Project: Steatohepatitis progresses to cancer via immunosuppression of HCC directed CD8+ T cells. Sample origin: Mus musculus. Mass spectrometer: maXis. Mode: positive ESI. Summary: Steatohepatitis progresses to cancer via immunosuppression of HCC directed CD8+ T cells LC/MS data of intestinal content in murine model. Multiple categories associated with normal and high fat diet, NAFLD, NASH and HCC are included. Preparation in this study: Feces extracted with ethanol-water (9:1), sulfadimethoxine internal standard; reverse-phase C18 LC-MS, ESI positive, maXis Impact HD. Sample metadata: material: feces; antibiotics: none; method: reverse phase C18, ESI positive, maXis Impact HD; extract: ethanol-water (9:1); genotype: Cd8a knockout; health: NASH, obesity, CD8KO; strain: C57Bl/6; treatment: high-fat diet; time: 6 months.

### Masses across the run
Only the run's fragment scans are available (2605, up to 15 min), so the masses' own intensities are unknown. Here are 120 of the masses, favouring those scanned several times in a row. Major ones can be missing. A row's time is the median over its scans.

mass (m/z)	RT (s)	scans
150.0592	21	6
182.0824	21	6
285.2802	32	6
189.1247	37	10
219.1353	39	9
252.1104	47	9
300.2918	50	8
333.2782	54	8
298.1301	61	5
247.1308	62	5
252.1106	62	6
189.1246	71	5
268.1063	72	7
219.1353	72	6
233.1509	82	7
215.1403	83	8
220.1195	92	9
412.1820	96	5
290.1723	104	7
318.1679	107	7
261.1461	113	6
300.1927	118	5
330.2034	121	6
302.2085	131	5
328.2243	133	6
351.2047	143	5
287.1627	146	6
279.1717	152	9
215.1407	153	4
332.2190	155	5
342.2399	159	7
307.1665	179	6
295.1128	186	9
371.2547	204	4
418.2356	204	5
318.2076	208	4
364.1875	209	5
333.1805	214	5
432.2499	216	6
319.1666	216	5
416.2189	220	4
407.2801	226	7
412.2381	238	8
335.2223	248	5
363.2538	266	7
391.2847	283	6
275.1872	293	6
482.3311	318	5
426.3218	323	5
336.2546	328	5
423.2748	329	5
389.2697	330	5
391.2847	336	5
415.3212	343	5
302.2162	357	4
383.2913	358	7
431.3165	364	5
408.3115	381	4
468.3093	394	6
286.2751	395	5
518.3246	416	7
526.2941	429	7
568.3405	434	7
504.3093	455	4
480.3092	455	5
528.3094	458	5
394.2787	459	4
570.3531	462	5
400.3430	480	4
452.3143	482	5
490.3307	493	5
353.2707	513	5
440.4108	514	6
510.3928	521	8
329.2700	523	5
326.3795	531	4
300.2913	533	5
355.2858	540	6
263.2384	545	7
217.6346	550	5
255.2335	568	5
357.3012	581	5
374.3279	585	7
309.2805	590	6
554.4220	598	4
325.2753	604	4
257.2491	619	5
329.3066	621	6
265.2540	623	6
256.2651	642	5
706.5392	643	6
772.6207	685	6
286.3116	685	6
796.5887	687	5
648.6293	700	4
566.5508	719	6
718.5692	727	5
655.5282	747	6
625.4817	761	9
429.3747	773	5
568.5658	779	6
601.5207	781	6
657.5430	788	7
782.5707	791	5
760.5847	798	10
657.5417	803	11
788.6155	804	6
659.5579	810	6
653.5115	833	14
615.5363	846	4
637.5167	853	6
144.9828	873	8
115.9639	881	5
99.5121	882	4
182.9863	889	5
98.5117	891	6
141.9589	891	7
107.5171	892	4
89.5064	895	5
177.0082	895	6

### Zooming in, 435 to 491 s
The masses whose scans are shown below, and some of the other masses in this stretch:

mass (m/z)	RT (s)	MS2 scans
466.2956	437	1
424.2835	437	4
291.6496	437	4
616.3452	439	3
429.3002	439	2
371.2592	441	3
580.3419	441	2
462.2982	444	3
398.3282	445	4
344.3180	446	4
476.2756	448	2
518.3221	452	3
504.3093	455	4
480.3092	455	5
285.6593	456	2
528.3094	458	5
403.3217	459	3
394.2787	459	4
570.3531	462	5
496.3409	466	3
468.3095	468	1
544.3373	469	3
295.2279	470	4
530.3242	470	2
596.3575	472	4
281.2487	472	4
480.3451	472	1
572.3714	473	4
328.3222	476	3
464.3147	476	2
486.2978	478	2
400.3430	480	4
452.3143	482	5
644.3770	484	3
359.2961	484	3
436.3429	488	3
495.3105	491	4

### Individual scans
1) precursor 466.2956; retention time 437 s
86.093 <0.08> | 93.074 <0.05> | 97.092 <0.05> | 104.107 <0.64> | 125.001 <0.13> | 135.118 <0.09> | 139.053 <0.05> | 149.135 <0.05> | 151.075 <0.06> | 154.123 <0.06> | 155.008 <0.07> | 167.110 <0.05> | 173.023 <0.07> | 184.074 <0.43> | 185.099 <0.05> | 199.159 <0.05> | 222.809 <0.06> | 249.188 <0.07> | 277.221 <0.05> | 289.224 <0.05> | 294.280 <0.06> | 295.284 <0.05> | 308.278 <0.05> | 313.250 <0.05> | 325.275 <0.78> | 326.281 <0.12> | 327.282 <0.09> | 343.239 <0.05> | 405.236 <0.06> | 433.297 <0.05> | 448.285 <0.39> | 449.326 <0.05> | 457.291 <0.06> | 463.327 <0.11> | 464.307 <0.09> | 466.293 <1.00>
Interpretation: Ion formula C22H45NO7P+; adduct and structure open. (p = 1.00). Likely class: Glycerophospholipids.
Assigned peaks: m/z 104.107 C5H14NO+ | m/z 125.001 C2H6O4P+ | m/z 135.118 C10H15+ | m/z 151.075 C9H11O2+ | m/z 154.123 C9H16NO+ | m/z 294.280 C19H36NO+ loss of C3H9O6P | m/z 325.275 C20H37O3+ loss of C2H8NO4P | m/z 343.239 C19H36O3P+ loss of C3H9NO4 | m/z 448.285 C22H43NO6P+ loss of H2O | m/z 466.293 C22H45NO7P+ (precursor)

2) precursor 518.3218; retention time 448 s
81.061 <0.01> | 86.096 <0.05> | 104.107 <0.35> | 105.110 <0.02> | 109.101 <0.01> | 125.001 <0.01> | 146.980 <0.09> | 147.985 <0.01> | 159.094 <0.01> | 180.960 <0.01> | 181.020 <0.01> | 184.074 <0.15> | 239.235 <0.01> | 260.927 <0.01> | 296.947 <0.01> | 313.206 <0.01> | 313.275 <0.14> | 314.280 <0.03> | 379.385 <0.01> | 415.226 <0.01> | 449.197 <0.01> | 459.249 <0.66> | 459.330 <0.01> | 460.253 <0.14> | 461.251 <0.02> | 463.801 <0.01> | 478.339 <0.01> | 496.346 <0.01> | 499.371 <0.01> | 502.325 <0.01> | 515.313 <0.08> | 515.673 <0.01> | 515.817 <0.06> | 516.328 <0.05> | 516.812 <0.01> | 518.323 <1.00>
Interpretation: C24H50NO7P, [M+Na]+: LPC 16:0 or an isomer (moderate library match). Branching and the place of the chain on the backbone are not determined. Compound class: lysophosphatidylcholine.
Assigned peaks: m/z 86.096 C5H12N+ | m/z 104.107 C5H14NO+ | m/z 313.275 C19H37O3+ | m/z 459.249 C21H41NaO7P+ loss of C3H9N | m/z 518.323 C24H50NNaO7P+ (precursor)

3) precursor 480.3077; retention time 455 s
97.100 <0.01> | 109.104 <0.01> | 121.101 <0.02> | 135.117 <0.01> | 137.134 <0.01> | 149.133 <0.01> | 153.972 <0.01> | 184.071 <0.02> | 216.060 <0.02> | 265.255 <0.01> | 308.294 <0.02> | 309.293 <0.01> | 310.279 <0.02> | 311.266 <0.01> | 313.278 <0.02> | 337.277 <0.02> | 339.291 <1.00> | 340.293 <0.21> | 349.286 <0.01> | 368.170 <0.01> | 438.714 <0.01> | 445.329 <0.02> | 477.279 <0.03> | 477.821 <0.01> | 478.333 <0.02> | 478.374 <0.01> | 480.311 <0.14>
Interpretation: Lipid: LPE 18:1 (C23H46NO7P, [M+H]+).
Assigned peaks: m/z 339.291 C21H39O3+ loss of C2H8NO4P | m/z 480.311 C23H47NO7P+ (precursor)

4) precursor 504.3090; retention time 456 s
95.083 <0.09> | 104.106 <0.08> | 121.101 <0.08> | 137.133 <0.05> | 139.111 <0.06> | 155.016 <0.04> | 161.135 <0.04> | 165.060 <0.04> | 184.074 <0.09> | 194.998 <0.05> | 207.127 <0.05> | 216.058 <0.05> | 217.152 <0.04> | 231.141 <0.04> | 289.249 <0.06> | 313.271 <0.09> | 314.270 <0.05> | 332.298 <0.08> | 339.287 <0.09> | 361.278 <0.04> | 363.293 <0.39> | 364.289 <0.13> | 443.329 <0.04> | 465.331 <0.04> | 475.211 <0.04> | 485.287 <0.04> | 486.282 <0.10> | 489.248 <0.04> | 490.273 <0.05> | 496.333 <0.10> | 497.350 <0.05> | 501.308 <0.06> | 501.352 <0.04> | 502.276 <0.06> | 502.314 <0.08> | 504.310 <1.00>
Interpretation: Ion formula C25H47NO7P+; adduct and structure open. (p = 0.97). Likely class: Glycerophospholipids.
Assigned peaks: m/z 121.101 C9H13+ | m/z 137.133 C10H17+ | m/z 139.111 C9H15O+ | m/z 184.074 C5H15NO4P+ | m/z 313.271 C19H37O3+ loss of C6H10NO4P | m/z 314.270 C18H36NO3+ loss of C7H11O4P | m/z 332.298 C22H38NO+ loss of C3H9O6P | m/z 339.287 C21H39O3+ loss of C4H8NO4P | m/z 363.293 C23H39O3+ loss of C2H8NO4P | m/z 504.310 C25H47NO7P+ (precursor)

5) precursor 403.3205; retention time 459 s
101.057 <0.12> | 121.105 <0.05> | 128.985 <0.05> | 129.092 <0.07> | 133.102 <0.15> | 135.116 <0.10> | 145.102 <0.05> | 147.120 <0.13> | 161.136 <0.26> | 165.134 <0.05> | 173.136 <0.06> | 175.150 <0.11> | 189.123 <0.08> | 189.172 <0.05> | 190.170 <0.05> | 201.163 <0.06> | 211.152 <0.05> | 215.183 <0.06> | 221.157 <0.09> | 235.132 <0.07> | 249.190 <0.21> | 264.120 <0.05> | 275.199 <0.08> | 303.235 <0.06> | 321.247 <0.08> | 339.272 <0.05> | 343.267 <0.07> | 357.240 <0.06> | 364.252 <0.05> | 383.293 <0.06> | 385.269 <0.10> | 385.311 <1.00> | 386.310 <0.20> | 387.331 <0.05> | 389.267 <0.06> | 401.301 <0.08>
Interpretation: Ion formula C26H43O3+; adduct and structure open. (p = 0.99). Likely class: Steroids and steroid derivatives.
Assigned peaks: m/z 129.092 C7H13O2+ | m/z 133.102 C10H13+ | m/z 135.116 C10H15+ | m/z 145.102 C11H13+ | m/z 175.150 C13H19+ | m/z 201.163 C15H21+ | m/z 235.132 C14H19O3+ loss of C12H24 | m/z 275.199 C18H27O2+ loss of C8H16O | m/z 303.235 C20H31O2+ loss of C6H12O | m/z 339.272 C24H35O+ | m/z 385.311 C26H41O2+ loss of H2O

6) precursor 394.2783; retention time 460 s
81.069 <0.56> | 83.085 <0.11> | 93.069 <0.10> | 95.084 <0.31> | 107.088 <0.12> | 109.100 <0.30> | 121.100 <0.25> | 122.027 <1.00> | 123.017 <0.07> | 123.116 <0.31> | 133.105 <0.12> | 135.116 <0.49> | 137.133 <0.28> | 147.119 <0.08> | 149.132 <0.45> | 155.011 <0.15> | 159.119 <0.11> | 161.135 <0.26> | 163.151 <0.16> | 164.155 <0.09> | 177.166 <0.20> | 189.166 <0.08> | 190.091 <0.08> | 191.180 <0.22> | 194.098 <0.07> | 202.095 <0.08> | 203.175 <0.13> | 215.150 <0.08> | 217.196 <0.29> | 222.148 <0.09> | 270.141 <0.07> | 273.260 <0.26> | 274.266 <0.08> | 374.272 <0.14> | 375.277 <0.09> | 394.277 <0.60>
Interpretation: C23H40NO2S+; most likely C23H39NO2S as [M+H]+. No structure assigned. (p = 0.96). Likely class: Prenol lipids.
Ranked candidates for C23H39NO2S [M+H]+: S-geranylgeranyl-cysteine, CC(C)=CCCC(C)=CCCC(C)=CCCC(C)=CCSCC(N)C(=O)O (0.10) | CC(C)=CCCC(C)=CCCC(C)=CCCC(C)=CCNC(CS)C(=O)O (0.05) | other (0.85)
Assigned peaks: m/z 81.069 C6H9+ | m/z 83.085 C6H11+ | m/z 93.069 C7H9+ | m/z 95.084 C7H11+ | m/z 109.100 C8H13+ | m/z 121.100 C9H13+ | m/z 122.027 C3H8NO2S+ | m/z 123.116 C9H15+ | m/z 133.105 C7H17S+ | m/z 137.133 C10H17+ | m/z 147.119 C11H15+ | m/z 149.132 C11H17+ | m/z 159.119 C12H15+ | m/z 189.166 C11H25S+ | m/z 190.091 C8H16NO2S+ | m/z 191.180 C14H23+ | m/z 217.196 C16H25+ loss of C7H15NO2S | m/z 222.148 C13H20NO2+ loss of C10H20S | m/z 394.277 C23H40NO2S+ (precursor)

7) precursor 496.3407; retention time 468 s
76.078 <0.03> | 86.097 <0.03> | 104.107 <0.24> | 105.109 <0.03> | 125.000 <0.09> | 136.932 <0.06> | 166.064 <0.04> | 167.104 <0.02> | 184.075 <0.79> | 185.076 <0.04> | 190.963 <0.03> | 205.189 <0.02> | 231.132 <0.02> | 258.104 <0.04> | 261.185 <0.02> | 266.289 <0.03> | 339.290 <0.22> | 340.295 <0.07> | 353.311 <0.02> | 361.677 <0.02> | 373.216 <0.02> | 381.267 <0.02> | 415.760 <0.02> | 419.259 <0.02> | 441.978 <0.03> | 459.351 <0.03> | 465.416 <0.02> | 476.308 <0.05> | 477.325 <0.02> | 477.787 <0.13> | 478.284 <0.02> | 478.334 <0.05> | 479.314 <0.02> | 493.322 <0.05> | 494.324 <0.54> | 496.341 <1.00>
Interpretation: lysophosphatidylcholine; LPC 16:0; C24H50NO7P; [M+H]+.
Assigned peaks: m/z 104.107 C5H14NO+ | m/z 125.000 C2H6O4P+ | m/z 339.290 C21H39O3+ | m/z 478.334 C24H49NO6P+ loss of H2O | m/z 496.341 C24H51NO7P+ (precursor)

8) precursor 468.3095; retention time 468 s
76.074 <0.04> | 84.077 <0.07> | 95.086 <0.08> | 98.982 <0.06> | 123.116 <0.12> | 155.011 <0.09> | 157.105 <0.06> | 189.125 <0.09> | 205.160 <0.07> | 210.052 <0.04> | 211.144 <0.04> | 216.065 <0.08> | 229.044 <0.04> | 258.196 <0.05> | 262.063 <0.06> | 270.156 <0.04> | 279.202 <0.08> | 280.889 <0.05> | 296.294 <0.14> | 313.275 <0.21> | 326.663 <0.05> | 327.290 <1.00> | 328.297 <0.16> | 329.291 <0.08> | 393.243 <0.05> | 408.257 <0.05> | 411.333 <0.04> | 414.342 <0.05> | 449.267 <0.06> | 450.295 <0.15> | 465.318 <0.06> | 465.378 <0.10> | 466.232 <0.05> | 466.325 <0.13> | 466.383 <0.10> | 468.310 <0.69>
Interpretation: [M+H]+ of LPE 17:0, C22H46NO7P (rule-based lipid annotation). The spectrum gives chain length, not branching or attachment site.
Assigned peaks: m/z 95.086 C7H11+ | m/z 123.116 C9H15+ | m/z 155.011 C3H8O5P+ | m/z 205.160 C14H21O+ | m/z 210.052 C6H13NO5P+ | m/z 211.144 C9H24O3P+ | m/z 296.294 C19H38NO+ loss of C3H9O6P | m/z 313.275 C19H37O3+ loss of C3H10NO4P | m/z 327.290 C20H39O3+ loss of C2H8NO4P | m/z 393.243 C19H38O6P+ loss of C3H9NO | m/z 450.295 C22H45NO6P+ loss of H2O | m/z 468.310 C22H47NO7P+ (precursor)

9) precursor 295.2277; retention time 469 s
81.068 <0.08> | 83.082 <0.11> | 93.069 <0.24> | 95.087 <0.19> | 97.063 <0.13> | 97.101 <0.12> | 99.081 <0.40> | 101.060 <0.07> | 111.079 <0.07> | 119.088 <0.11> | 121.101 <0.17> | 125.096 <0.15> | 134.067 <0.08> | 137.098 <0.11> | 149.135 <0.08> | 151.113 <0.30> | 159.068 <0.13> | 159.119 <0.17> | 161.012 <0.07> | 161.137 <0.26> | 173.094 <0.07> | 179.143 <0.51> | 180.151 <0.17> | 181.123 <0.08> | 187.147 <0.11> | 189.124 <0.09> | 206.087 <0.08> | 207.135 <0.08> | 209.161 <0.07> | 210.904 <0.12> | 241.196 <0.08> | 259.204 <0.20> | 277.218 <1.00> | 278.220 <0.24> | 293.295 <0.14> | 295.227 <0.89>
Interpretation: Ion formula C18H31O3+; adduct and structure open. (p = 1.00).
Assigned peaks: m/z 93.069 C7H9+ | m/z 95.087 C7H11+ | m/z 97.101 C7H13+ loss of C11H18O3 | m/z 99.081 C6H11O+ loss of C12H20O2 | m/z 101.060 C5H9O2+ loss of C13H22O | m/z 121.101 C9H13+ loss of C9H18O3 | m/z 125.096 C8H13O+ loss of C10H18O2 | m/z 151.113 C10H15O+ loss of C8H16O2 | m/z 179.143 C12H19O+ loss of C6H12O2 | m/z 181.123 C11H17O2+ loss of C7H14O | m/z 241.196 C18H25+ loss of 3 H2O | m/z 259.204 C18H27O+ loss of 2 H2O | m/z 277.218 C18H29O2+ loss of H2O | m/z 295.227 C18H31O3+ (precursor)

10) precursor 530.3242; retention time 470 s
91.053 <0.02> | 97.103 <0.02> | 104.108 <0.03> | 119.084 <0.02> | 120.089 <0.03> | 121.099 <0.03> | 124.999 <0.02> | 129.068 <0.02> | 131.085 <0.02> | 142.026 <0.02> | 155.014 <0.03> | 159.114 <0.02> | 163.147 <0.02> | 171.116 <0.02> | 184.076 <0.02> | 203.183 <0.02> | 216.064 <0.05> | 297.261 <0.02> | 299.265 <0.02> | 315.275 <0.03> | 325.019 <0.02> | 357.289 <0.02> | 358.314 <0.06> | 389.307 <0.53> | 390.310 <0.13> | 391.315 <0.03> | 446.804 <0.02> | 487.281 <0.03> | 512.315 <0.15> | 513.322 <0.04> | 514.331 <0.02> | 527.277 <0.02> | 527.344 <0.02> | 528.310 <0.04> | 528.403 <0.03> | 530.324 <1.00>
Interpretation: [M+H]+ of LPE 22:4, C27H48NO7P. (p = 0.92).
Assigned peaks: m/z 104.108 C5H14NO+ | m/z 131.085 C10H11+ | m/z 216.064 C5H15NO6P+ | m/z 358.314 C24H40NO+ loss of C3H9O6P | m/z 389.307 C25H41O3+ loss of C2H8NO4P | m/z 487.281 C25H44O7P+ loss of C2H5N | m/z 512.315 C27H47NO6P+ loss of H2O | m/z 530.324 C27H49NO7P+ (precursor)

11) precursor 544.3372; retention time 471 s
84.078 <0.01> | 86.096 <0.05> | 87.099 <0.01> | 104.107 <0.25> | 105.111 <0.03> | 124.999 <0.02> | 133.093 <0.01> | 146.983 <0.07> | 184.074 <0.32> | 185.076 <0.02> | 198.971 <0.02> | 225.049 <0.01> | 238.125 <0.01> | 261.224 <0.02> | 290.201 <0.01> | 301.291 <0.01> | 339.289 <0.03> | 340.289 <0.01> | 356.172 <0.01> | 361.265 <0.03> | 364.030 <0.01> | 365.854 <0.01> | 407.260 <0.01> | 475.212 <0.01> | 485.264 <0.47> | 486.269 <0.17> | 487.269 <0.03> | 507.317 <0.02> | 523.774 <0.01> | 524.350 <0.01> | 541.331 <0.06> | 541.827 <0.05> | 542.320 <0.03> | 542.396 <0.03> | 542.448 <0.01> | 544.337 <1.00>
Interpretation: C26H52NNaO7P+; most likely C26H52NO7P as [M+Na]+. No structure assigned. (p = 0.96). Likely class: Glycerophospholipids.
Assigned peaks: m/z 86.096 C5H12N+ | m/z 104.107 C5H14NO+ | m/z 146.983 C2H5NaO4P+ | m/z 485.264 C23H43NaO7P+ loss of C3H9N | m/z 544.337 C26H52NNaO7P+ (precursor)

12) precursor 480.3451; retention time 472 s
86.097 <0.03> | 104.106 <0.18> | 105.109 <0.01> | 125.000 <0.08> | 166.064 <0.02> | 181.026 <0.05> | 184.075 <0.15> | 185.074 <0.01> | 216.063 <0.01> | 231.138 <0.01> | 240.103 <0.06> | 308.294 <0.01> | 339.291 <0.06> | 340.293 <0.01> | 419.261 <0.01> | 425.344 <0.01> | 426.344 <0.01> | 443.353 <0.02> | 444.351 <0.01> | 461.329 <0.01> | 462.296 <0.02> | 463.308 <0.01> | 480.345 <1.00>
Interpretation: C24H51NO6P+; most likely C24H50NO6P as [M+H]+. No structure assigned. (p = 0.96). Likely class: Glycerophospholipids.
Assigned peaks: m/z 86.097 C5H12N+ | m/z 104.106 C5H14NO+ | m/z 125.000 C2H6O4P+ | m/z 181.026 C5H10O5P+ | m/z 339.291 C21H39O3+ | m/z 425.344 C22H50O5P+ loss of C2HNO | m/z 480.345 C24H51NO6P+ (precursor)

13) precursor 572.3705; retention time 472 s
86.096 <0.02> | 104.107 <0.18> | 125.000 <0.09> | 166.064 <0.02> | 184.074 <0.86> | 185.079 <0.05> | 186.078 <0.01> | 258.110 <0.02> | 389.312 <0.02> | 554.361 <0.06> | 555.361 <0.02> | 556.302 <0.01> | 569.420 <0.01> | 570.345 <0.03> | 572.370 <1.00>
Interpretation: Lipid: LPC 22:4 (C30H54NO7P, [M+H]+). The chain is known only by its carbons and double bonds.
Assigned peaks: m/z 104.107 C5H14NO+ | m/z 125.000 C2H6O4P+ | m/z 554.361 C30H53NO6P+ loss of H2O | m/z 572.370 C30H55NO7P+ (precursor)

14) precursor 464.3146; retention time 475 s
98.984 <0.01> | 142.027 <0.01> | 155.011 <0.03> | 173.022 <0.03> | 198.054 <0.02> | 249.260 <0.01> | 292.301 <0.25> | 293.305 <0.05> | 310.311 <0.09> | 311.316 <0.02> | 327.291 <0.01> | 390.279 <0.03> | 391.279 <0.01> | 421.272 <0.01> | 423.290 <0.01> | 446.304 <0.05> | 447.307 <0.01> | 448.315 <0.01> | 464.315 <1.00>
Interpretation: C23H47NO6P+; most likely C23H46NO6P as [M+H]+. No structure assigned. (p = 0.97). Likely class: Glycerophospholipids.
Ranked candidates for C23H46NO6P [M+H]+: CCCCCC=CCC=CCCCCCCCCNCCOP(=O)(O)OCC(O)CO (in silico) (0.14) | other (0.86)
Assigned peaks: m/z 142.027 C2H9NO4P+ | m/z 155.011 C3H8O5P+ | m/z 292.301 C20H38N+ loss of C3H9O6P | m/z 310.311 C20H40NO+ loss of C3H7O5P | m/z 390.279 C20H41NO4P+ loss of C3H6O2 | m/z 421.272 C21H42O6P+ loss of C2H5N | m/z 446.304 C23H45NO5P+ loss of H2O | m/z 464.315 C23H47NO6P+ (precursor)

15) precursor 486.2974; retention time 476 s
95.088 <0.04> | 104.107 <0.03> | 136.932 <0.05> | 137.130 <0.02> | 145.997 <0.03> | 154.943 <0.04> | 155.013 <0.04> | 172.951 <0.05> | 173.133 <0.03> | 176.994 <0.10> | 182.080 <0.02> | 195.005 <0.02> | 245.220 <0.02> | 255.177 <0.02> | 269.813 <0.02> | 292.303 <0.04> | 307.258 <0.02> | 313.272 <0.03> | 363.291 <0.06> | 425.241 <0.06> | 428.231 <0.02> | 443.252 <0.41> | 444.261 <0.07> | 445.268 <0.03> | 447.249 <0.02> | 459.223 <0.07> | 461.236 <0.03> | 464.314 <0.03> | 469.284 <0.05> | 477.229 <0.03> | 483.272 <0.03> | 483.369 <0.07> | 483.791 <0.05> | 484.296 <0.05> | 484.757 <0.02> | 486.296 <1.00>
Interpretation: Elutes with scan 14, and together they fit one molecule, C23H46NO6P, as [M+H]+ there and [M+Na]+ here. Tentatively the lipid LPE O-18:2 (C23H46NO6P, [M+Na]+). (p = 0.58).
Assigned peaks: m/z 104.107 C5H14NO+ | m/z 145.997 C2H6NNaO3P+ | m/z 173.133 C13H17+ | m/z 182.080 C7H13NNaO3+ | m/z 255.177 C18H23O+ | m/z 292.303 C20H38N+ loss of C3H8NaO6P | m/z 313.272 C19H37O3+ loss of C4H9NNaO3P | m/z 425.241 C21H39NaO5P+ loss of C2H7NO | m/z 443.252 C21H41NaO6P+ loss of C2H5N | m/z 445.268 C21H43NaO6P+ loss of C2H3N | m/z 486.296 C23H46NNaO6P+ (precursor)

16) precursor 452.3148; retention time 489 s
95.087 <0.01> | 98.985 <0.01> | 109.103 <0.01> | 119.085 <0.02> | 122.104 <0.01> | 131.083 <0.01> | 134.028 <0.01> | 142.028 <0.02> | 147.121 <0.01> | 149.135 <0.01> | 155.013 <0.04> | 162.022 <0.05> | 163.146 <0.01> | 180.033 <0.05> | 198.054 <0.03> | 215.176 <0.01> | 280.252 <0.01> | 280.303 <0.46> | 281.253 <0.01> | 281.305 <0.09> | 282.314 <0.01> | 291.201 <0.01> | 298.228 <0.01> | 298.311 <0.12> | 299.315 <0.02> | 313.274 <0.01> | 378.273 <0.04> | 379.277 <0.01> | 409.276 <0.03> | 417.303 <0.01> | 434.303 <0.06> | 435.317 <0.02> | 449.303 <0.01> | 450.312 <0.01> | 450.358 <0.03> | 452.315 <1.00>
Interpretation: Tentatively the lipid LPE O-17:1 (C22H46NO6P, [M+H]+). (p = 0.60).
Assigned peaks: m/z 280.303 C19H38N+ loss of C3H9O6P | m/z 298.311 C19H40NO+ loss of C3H7O5P | m/z 434.303 C22H45NO5P+ loss of H2O | m/z 452.315 C22H47NO6P+ (precursor)

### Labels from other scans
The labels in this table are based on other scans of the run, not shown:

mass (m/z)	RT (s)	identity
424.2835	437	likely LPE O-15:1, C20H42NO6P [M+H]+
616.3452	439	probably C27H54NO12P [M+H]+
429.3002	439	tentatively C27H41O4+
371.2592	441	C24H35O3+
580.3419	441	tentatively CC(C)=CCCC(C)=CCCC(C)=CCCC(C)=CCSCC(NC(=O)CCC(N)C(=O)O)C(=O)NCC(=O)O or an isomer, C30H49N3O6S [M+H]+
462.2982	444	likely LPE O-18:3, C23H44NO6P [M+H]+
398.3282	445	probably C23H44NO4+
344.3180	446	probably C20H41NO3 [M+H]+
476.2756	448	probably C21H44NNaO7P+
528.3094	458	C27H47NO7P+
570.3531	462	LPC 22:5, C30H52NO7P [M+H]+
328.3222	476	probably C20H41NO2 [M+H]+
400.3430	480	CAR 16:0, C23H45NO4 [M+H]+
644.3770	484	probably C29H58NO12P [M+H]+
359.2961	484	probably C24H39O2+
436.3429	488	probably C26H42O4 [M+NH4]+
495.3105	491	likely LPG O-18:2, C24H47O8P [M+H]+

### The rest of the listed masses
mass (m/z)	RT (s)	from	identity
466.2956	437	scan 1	C22H45NO7P+
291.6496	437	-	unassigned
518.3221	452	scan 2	tentatively LPC 16:0 or an isomer, C24H50NO7P [M+Na]+
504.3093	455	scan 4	C25H47NO7P+
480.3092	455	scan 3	LPE 18:1, C23H46NO7P [M+H]+
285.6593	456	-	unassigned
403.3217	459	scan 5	C26H43O3+
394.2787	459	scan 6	probably C23H39NO2S [M+H]+
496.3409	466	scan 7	LPC 16:0, C24H50NO7P [M+H]+
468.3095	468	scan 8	LPE 17:0, C22H46NO7P [M+H]+
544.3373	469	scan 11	probably C26H52NO7P [M+Na]+
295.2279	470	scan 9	C18H31O3+
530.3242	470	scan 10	LPE 22:4, C27H48NO7P [M+H]+
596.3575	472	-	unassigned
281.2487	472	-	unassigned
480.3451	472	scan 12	probably C24H50NO6P [M+H]+
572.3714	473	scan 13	LPC 22:4, C30H54NO7P [M+H]+
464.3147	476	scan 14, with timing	probably [M+H]+ of the molecule that gives 486.2978 (tentatively LPE O-18:2)
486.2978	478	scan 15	tentatively LPE O-18:2, C23H46NO6P [M+Na]+
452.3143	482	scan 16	tentatively LPE O-17:1, C22H46NO6P [M+H]+

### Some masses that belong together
- At 478 s, 2 masses probably come from one molecule, tentatively LPE O-18:2 (C23H46NO6P): 486.2978 [M+Na]+ and 464.3147 [M+H]+.